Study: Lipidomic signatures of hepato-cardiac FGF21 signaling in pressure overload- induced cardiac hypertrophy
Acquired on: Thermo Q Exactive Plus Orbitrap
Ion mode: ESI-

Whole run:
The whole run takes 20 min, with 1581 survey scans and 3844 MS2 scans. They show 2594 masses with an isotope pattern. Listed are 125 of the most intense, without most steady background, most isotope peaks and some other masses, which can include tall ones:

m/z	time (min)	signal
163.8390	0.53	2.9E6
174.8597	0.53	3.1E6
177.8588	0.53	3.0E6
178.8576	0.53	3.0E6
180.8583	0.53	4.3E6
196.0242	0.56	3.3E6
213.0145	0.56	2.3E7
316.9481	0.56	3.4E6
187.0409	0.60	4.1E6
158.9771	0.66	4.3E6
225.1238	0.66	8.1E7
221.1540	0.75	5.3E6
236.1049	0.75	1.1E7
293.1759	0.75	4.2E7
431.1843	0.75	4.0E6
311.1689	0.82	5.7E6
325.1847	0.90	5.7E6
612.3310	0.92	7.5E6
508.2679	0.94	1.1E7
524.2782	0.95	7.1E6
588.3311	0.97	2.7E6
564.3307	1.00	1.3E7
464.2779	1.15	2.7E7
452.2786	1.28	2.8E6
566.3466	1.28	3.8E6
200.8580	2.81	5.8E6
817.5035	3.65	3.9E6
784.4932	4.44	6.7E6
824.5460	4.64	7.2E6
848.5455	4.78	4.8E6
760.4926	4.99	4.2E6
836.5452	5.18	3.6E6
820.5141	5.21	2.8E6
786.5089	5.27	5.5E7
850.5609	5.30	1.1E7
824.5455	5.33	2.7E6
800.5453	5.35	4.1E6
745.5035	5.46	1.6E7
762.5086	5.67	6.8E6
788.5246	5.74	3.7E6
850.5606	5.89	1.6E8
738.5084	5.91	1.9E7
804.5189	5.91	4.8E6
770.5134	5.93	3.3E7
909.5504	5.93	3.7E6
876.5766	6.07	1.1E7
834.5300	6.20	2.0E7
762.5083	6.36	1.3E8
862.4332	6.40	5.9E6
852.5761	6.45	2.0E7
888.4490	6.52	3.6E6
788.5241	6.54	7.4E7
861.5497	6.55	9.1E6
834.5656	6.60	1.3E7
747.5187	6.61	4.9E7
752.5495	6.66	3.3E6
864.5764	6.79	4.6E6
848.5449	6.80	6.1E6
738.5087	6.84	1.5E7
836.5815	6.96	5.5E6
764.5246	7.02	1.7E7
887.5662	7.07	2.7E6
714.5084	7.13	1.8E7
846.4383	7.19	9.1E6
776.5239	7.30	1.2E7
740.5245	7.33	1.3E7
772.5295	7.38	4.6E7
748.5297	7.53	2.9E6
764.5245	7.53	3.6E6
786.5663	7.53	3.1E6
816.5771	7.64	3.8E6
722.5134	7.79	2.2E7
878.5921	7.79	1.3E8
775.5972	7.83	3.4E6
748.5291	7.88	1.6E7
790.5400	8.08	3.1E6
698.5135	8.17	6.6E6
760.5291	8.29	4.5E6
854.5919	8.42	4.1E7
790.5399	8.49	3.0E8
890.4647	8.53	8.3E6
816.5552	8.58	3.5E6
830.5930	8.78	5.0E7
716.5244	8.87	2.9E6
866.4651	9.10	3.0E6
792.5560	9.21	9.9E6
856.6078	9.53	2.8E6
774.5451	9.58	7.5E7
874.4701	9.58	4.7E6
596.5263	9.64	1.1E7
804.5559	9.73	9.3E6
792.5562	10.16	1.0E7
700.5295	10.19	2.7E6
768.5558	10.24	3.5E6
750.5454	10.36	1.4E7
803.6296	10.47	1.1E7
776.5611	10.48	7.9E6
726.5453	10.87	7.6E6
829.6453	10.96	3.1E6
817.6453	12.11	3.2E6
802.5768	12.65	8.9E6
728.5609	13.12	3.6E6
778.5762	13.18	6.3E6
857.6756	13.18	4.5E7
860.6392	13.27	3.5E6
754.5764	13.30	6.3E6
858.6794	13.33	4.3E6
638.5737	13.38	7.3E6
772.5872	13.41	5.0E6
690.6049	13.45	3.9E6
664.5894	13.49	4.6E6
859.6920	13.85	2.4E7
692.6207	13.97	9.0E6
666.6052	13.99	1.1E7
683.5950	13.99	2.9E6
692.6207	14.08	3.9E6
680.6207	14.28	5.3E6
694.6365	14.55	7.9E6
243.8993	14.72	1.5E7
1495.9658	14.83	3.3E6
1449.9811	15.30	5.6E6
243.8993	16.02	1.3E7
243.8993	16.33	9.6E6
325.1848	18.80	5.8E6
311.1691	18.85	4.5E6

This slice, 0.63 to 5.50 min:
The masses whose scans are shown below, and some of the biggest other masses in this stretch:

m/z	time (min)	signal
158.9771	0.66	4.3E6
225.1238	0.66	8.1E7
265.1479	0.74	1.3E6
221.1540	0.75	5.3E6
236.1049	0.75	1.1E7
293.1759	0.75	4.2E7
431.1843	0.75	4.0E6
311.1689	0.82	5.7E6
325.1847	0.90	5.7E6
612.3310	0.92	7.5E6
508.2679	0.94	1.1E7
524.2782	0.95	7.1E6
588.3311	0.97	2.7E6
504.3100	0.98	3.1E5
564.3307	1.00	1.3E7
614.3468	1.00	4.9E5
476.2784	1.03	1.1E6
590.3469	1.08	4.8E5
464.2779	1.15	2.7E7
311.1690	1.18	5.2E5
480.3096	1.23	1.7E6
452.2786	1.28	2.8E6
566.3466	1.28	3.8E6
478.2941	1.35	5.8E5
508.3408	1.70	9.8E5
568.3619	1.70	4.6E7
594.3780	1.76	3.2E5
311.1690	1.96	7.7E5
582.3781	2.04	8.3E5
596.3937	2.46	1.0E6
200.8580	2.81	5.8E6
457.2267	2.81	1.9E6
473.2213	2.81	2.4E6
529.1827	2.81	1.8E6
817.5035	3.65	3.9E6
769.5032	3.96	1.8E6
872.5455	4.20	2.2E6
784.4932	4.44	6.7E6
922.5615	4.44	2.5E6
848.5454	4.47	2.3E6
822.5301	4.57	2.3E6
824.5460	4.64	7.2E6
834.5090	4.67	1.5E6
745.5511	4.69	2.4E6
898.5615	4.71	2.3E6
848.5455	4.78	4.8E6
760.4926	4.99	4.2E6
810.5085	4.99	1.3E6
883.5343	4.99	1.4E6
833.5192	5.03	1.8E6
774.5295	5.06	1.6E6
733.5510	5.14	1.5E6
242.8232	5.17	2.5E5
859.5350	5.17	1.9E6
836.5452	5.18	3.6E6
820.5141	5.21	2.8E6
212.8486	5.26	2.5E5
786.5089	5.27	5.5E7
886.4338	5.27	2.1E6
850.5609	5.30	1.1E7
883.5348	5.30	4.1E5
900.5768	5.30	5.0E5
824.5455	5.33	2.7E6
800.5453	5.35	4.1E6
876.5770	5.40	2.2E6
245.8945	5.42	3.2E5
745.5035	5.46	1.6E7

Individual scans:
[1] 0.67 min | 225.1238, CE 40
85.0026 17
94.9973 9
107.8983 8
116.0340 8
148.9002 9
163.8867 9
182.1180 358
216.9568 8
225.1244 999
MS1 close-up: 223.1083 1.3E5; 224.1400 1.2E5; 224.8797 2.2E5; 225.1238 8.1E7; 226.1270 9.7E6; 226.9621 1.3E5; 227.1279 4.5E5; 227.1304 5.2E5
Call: C11H17N2O3-; most likely C11H18N2O3 as [M-H]-. No structure assigned. Class: Diazines.
Annotated peaks: 182.1180 C10H16NO2- (HNCO lost) | 225.1244 C11H17N2O3- precursor
Chance of each structure for C11H18N2O3 [M-H]-: pentobarbital, CCCC(C)C1(CC)C(=O)NC(=O)NC1=O: 0.26 | Amobarbital, CCC1(CCC(C)C)C(=O)N=C(O)NC1=O: 0.22 | 5-ethyl-5-pentan-3-yl-1,3-diazinane-2,4,6-trione, CCC(CC)C1(CC)C(=O)NC(=O)NC1=O: 0.05 | 5-ethyl-5-(2-methylbutyl)-1,3-diazinane-2,4,6-trione, CCC(C)CC1(CC)C(=O)NC(=O)NC1=O: 0.03 | something else: 0.44

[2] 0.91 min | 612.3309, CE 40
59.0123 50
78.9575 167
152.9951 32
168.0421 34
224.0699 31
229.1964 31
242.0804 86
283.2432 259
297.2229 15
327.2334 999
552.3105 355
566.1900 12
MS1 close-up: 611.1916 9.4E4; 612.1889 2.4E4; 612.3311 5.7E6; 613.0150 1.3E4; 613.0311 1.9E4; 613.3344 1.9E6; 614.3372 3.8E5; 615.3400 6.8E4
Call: [M+HCOO]- of LPC 22:6, C30H50NO7P (rule-based lipid annotation).
Annotated peaks: 242.0804 C7H17NO6P- | 283.2432 C21H31- | 327.2334 C22H31O2- | 552.3105 C29H47NO7P- (C2H4O2 lost)

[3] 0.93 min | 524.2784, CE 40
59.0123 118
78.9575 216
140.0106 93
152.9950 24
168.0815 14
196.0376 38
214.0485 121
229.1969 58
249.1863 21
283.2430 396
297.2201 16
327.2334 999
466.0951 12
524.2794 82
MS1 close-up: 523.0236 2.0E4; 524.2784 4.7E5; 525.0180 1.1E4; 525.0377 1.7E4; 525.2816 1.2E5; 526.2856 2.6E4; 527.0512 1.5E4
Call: LPE 22:6, C27H44NO7P, [M-H]-; lysophosphatidylethanolamine by its class-specific fragments.
Annotated peaks: 214.0485 C5H13NO6P- | 229.1969 C17H25- | 283.2430 C21H31- | 327.2334 C22H31O2- | 524.2794 C27H43NO7P- precursor

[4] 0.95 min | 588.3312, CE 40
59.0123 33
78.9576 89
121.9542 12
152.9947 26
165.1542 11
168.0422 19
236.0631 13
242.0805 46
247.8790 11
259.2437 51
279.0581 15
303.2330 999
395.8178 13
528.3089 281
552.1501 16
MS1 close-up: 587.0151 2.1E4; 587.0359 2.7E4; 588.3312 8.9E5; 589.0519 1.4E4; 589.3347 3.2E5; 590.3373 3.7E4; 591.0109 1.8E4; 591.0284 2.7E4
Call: LPC 20:4, C28H50NO7P, [M+HCOO]-; lysophosphatidylcholine by its class-specific fragments.
Annotated peaks: 242.0805 C7H17NO6P- | 259.2437 C19H31- | 303.2330 C20H31O2- | 528.3089 C27H47NO7P- (C2H4O2 lost)

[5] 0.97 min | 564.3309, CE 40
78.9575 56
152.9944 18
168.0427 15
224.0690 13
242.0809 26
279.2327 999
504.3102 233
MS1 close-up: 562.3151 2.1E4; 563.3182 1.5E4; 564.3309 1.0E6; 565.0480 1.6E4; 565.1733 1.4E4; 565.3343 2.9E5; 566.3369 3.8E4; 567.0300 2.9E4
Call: Fragments are those of a lysophosphatidylcholine. Mass fits LPC 18:2, C26H50NO7P, as [M+HCOO]-.
Annotated peaks: 279.2327 C18H31O2- | 504.3102 C25H47NO7P- (C2H4O2 lost)

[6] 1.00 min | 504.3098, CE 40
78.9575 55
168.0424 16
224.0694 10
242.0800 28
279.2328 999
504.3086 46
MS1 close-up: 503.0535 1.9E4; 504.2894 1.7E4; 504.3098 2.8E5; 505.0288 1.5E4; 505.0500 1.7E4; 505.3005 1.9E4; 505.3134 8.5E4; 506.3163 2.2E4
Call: Comes out with scan 5, whose fragments include this mass, so it may be a piece formed before the scan. Going by this scan only: C25H47NO7P-; most likely C25H48NO7P as [M-H]-. No structure assigned.
Annotated peaks: 279.2328 C18H31O2- | 504.3086 C25H47NO7P- precursor
Chance of each structure for C25H48NO7P [M-H]-: CCCCCC=CCC=CCCCCCCCC(=O)OCC(O)COP(=O)(O)OCCN(C)C (in silico): 0.13 | CCCCCC=CCC=CCCCCCCCC(=O)OC(CO)COP(=O)(O)OCCN(C)C: 0.13 | something else: 0.74

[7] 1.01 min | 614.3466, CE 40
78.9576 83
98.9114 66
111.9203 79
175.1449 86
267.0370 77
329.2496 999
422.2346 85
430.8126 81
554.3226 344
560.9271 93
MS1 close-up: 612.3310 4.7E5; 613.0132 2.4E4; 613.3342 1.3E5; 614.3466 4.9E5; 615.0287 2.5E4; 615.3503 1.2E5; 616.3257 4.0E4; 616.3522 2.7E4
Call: Lipid: LPC 22:5 (C30H52NO7P, [M+HCOO]-). Double-bond position and branching are not determined.

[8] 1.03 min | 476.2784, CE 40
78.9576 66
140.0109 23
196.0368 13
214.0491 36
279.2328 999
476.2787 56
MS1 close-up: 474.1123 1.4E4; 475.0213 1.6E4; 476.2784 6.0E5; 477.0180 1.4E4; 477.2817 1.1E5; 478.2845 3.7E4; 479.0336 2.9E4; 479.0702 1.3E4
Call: Lipid: LPE 18:2 (C23H44NO7P, [M-H]-).
Annotated peaks: 279.2328 C18H31O2- | 476.2787 C23H43NO7P- precursor

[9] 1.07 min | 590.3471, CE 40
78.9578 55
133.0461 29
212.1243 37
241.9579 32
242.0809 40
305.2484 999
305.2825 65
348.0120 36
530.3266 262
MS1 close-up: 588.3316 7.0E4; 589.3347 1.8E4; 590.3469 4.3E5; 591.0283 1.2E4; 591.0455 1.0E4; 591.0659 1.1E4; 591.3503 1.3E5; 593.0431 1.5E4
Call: [M+HCOO]- of LPC 20:3, C28H52NO7P (rule-based lipid annotation).
Annotated peaks: 305.2484 C20H33O2-

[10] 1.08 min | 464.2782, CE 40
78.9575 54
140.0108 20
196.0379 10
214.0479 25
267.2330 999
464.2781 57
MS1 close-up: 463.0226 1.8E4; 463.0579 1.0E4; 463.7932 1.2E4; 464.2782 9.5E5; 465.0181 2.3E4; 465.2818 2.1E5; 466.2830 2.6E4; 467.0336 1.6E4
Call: LPE 17:1, C22H44NO7P, [M-H]-; lysophosphatidylethanolamine by its class-specific fragments.
Annotated peaks: 267.2330 C17H31O2- | 464.2781 C22H43NO7P- precursor

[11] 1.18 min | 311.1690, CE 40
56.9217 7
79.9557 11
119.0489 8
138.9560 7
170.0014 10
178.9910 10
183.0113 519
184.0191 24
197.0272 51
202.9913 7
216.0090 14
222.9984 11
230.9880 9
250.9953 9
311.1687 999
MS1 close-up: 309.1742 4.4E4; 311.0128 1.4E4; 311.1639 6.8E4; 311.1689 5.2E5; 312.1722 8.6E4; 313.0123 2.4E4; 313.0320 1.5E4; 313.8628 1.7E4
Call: C17H27O3S-; most likely C17H28O3S as [M-H]-. No structure assigned. Class: Benzene and substituted derivatives.
Annotated peaks: 183.0113 C8H7O3S- | 197.0272 C9H9O3S- | 311.1687 C17H27O3S- precursor
Chance of each structure for C17H28O3S [M-H]-: 4-undecan-3-ylbenzenesulfonic acid, CCCCCCCCC(CC)c1ccc(S(=O)(=O)O)cc1: 0.13 | 4-undecan-6-ylbenzenesulfonic acid, CCCCCC(CCCCC)c1ccc(S(=O)(=O)O)cc1: 0.11 | C11-LAS, CCCCCCC(CCCC)c1ccc(S(=O)(=O)O)cc1: 0.07 | 4-undecan-2-ylbenzenesulfonic acid, CCCCCCCCCC(C)c1ccc(S(=O)(=O)O)cc1: 0.07 | something else: 0.62

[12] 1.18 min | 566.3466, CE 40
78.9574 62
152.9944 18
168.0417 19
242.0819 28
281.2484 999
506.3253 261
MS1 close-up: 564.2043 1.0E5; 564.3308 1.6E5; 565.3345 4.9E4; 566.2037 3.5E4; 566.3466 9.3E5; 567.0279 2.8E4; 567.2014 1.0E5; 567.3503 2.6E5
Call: LPC 18:1, C26H52NO7P, [M+HCOO]-; lysophosphatidylcholine by its class-specific fragments.
Annotated peaks: 281.2484 C18H33O2- | 506.3253 C25H49NO7P- (C2H4O2 lost)

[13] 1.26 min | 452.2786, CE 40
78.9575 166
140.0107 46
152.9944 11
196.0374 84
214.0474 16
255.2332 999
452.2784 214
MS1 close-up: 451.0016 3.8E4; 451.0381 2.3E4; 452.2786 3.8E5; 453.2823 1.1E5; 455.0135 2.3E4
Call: lysophosphatidylethanolamine; LPE 16:0; C21H44NO7P; [M-H]-.
Annotated peaks: 196.0374 C5H11NO5P- | 255.2332 C16H31O2- | 452.2784 C21H43NO7P- precursor

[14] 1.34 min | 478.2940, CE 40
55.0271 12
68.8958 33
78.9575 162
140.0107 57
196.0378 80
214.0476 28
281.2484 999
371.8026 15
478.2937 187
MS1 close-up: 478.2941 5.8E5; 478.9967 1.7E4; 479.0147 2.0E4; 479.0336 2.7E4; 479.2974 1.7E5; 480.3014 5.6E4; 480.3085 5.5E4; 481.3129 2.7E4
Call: Fragments are those of a lysophosphatidylethanolamine. Mass fits LPE 18:1, C23H46NO7P, as [M-H]-.
Annotated peaks: 140.0107 C2H7NO4P- | 196.0378 C5H11NO5P- | 281.2484 C18H33O2- | 478.2937 C23H45NO7P- precursor

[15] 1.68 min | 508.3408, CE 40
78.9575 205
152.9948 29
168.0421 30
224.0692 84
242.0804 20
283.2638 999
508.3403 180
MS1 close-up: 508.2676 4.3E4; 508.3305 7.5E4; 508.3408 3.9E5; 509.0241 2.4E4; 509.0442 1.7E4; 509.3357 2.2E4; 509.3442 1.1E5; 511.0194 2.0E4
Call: C25H51NO7P-; most likely C25H52NO7P as [M-H]-. No structure assigned. Class: Glycerophospholipids.
Annotated peaks: 224.0692 C7H15NO5P- | 283.2638 C18H35O2- | 508.3403 C25H51NO7P- precursor
Chance of each structure for C25H52NO7P [M-H]-: CCCCCCCCCCCCCCCCCC(=O)OCC(O)COP(=O)(O)OCCN(C)C: 0.47 | something else: 0.53

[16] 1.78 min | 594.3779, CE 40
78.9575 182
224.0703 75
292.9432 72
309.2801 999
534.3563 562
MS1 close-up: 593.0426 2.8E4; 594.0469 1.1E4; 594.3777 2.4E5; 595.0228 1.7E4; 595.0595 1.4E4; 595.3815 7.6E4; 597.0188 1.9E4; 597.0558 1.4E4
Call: Level 3: LPC 20:1 | C28H56NO7P | [M+HCOO]-.
Annotated peaks: 309.2801 C20H37O2- | 534.3563 C27H53NO7P- (C2H4O2 lost)

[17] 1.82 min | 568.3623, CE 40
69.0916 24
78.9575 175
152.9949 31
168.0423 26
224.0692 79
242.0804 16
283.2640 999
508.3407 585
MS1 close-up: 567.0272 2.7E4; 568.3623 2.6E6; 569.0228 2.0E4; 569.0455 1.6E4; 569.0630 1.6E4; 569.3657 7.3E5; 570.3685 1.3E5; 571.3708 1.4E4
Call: lysophosphatidylcholine; LPC 18:0; C26H54NO7P; [M+HCOO]-.
Annotated peaks: 224.0692 C7H15NO5P- | 283.2640 C18H35O2- | 508.3407 C25H51NO7P- (C2H4O2 lost)

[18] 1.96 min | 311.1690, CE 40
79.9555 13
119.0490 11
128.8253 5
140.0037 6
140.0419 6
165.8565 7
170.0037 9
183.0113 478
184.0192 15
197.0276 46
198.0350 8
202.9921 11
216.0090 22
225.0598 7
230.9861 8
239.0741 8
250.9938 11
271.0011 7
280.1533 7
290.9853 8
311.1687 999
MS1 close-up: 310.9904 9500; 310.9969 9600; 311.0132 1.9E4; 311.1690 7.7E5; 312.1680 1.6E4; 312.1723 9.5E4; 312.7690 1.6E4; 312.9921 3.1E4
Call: C17H27O3S-; most likely C17H28O3S as [M-H]-. No structure assigned. Class: Benzene and substituted derivatives.
Annotated peaks: 183.0113 C8H7O3S- | 197.0276 C9H9O3S- | 311.1687 C17H27O3S- precursor
Chance of each structure for C17H28O3S [M-H]-: 4-undecan-3-ylbenzenesulfonic acid, CCCCCCCCC(CC)c1ccc(S(=O)(=O)O)cc1: 0.13 | 4-undecan-6-ylbenzenesulfonic acid, CCCCCC(CCCCC)c1ccc(S(=O)(=O)O)cc1: 0.11 | C11-LAS, CCCCCCC(CCCC)c1ccc(S(=O)(=O)O)cc1: 0.07 | 4-undecan-2-ylbenzenesulfonic acid, CCCCCCCCCC(C)c1ccc(S(=O)(=O)O)cc1: 0.07 | something else: 0.62

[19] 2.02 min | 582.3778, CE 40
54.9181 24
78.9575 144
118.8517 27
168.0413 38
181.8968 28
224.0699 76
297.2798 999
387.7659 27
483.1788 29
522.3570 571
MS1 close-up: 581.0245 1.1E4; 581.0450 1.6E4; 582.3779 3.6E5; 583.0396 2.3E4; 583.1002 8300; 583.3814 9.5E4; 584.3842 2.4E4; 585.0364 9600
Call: Level 3: LPC 19:0 | C27H56NO7P | [M+HCOO]-.
Annotated peaks: 224.0699 C7H15NO5P- | 297.2798 C19H37O2- | 522.3570 C26H53NO7P- (C2H4O2 lost)

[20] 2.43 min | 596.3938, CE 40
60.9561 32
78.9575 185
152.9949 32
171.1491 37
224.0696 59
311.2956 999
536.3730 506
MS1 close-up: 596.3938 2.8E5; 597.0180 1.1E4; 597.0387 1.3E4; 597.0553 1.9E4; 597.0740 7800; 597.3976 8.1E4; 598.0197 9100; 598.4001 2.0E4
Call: Fragments are those of a lysophosphatidylcholine. Mass fits LPC 20:0, C28H58NO7P, as [M+HCOO]-.
Annotated peaks: 224.0696 C7H15NO5P- | 311.2956 C20H39O2- | 536.3730 C27H55NO7P- (C2H4O2 lost)

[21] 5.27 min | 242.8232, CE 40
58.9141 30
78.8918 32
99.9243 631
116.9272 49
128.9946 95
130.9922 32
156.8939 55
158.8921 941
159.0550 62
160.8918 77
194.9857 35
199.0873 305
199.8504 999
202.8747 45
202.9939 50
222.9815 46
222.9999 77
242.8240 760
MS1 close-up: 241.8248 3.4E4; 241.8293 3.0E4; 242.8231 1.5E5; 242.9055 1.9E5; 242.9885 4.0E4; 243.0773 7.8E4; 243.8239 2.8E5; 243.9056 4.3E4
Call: Likely inorganic or metal-containing ion. The spectrum may be mixed.

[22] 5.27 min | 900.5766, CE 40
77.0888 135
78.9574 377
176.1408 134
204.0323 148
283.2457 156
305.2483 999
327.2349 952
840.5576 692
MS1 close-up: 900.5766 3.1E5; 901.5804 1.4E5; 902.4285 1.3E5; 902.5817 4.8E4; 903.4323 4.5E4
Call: The ion is C51H83NO10P-. This scan alone may not settle the call.

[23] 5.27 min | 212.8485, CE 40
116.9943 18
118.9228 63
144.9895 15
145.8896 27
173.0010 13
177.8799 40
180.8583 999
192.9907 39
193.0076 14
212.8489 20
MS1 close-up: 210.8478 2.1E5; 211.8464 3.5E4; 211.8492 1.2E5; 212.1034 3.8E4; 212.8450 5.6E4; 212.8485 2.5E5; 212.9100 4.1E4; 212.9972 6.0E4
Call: Likely inorganic or metal-containing ion.

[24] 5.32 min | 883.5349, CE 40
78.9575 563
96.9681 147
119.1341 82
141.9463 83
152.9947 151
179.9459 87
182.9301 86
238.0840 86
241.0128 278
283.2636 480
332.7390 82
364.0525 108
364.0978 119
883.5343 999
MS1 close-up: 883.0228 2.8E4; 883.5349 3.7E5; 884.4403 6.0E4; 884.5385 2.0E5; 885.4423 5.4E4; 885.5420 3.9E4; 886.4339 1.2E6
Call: The ion is C47H80O13P-.

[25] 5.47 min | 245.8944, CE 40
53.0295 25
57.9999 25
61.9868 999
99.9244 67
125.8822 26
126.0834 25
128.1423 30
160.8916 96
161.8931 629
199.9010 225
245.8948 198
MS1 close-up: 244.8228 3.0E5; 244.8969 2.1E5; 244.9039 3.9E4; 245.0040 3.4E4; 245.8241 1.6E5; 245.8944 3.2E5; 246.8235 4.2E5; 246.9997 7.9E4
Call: Likely inorganic or metal-containing ion.

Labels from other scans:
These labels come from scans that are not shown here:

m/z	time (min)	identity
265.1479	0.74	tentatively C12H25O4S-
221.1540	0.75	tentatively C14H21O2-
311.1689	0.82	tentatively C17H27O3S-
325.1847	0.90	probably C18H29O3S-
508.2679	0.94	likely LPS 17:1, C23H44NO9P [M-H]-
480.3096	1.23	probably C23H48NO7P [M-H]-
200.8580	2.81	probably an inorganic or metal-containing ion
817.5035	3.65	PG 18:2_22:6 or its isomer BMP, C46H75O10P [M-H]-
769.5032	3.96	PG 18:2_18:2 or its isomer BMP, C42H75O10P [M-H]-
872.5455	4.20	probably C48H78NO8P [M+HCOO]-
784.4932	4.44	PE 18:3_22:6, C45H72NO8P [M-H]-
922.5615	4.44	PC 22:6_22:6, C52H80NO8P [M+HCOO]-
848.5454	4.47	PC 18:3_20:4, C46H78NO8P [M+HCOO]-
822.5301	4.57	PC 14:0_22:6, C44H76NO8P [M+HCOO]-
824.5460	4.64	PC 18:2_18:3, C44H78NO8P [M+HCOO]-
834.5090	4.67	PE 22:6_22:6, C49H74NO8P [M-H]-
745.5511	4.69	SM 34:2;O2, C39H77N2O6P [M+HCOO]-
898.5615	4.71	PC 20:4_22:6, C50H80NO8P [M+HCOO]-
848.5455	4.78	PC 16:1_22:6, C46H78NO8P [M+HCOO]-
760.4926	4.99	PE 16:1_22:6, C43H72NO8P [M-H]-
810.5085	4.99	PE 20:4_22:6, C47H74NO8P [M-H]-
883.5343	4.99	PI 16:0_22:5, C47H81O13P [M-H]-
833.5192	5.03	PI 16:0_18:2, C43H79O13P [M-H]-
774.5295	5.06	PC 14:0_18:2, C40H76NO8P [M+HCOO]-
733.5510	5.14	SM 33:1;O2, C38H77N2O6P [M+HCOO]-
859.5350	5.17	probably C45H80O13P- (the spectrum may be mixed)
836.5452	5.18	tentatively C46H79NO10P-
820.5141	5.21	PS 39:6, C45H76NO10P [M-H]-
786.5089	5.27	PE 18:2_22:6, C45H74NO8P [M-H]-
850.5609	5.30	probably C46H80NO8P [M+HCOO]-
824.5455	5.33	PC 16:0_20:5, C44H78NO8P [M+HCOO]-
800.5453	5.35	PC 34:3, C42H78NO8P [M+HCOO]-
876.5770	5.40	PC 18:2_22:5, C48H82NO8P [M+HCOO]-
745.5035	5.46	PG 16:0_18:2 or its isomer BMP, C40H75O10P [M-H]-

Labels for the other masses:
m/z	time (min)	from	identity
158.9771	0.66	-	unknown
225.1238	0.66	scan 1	probably C11H18N2O3 [M-H]-
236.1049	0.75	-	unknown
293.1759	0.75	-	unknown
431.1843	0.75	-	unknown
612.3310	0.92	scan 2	LPC 22:6, C30H50NO7P [M+HCOO]-
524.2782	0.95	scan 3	LPE 22:6, C27H44NO7P [M-H]-
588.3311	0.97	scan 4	LPC 20:4, C28H50NO7P [M+HCOO]-
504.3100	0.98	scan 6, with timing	C25H47NO7P-, probably an in-source fragment of the molecule that gives 564.3307 (LPC 18:2)
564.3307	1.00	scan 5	LPC 18:2, C26H50NO7P [M+HCOO]-
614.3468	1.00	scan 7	LPC 22:5, C30H52NO7P [M+HCOO]-
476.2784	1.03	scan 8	LPE 18:2, C23H44NO7P [M-H]-
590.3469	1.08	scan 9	LPC 20:3, C28H52NO7P [M+HCOO]-
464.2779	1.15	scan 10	LPE 17:1, C22H44NO7P [M-H]-
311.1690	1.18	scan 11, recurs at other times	probably C17H28O3S [M-H]- (perhaps background, or a peak's tail)
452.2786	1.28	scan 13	LPE 16:0, C21H44NO7P [M-H]-
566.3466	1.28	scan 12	LPC 18:1, C26H52NO7P [M+HCOO]-
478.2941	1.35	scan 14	LPE 18:1, C23H46NO7P [M-H]-
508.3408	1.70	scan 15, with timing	C25H51NO7P-, probably an in-source fragment of the molecule that gives 568.3619 (LPC 18:0)
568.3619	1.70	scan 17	LPC 18:0, C26H54NO7P [M+HCOO]-
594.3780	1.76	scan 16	LPC 20:1, C28H56NO7P [M+HCOO]-
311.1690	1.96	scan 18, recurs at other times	probably C17H28O3S [M-H]- (perhaps background, or a peak's tail)
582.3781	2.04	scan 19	LPC 19:0, C27H56NO7P [M+HCOO]-
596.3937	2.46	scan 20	LPC 20:0, C28H58NO7P [M+HCOO]-
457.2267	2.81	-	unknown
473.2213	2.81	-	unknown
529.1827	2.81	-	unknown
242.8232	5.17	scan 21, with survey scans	probably an isotope peak of 240.8249
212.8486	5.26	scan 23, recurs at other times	probably an inorganic or metal-containing ion (perhaps background, or a peak's tail)
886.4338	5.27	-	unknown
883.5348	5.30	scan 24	probably C47H80O13P-
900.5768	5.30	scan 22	probably C51H83NO10P-
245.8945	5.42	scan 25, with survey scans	probably an isotope peak of 243.8991

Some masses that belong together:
- At 1.00 min, 2 masses probably come from one molecule, LPC 18:2 (C26H50NO7P): 564.3307 [M+HCOO]- and 504.3100 fragment.
- At 1.70 min, 2 masses probably come from one molecule, LPC 18:0 (C26H54NO7P): 568.3619 [M+HCOO]- and 508.3408 fragment.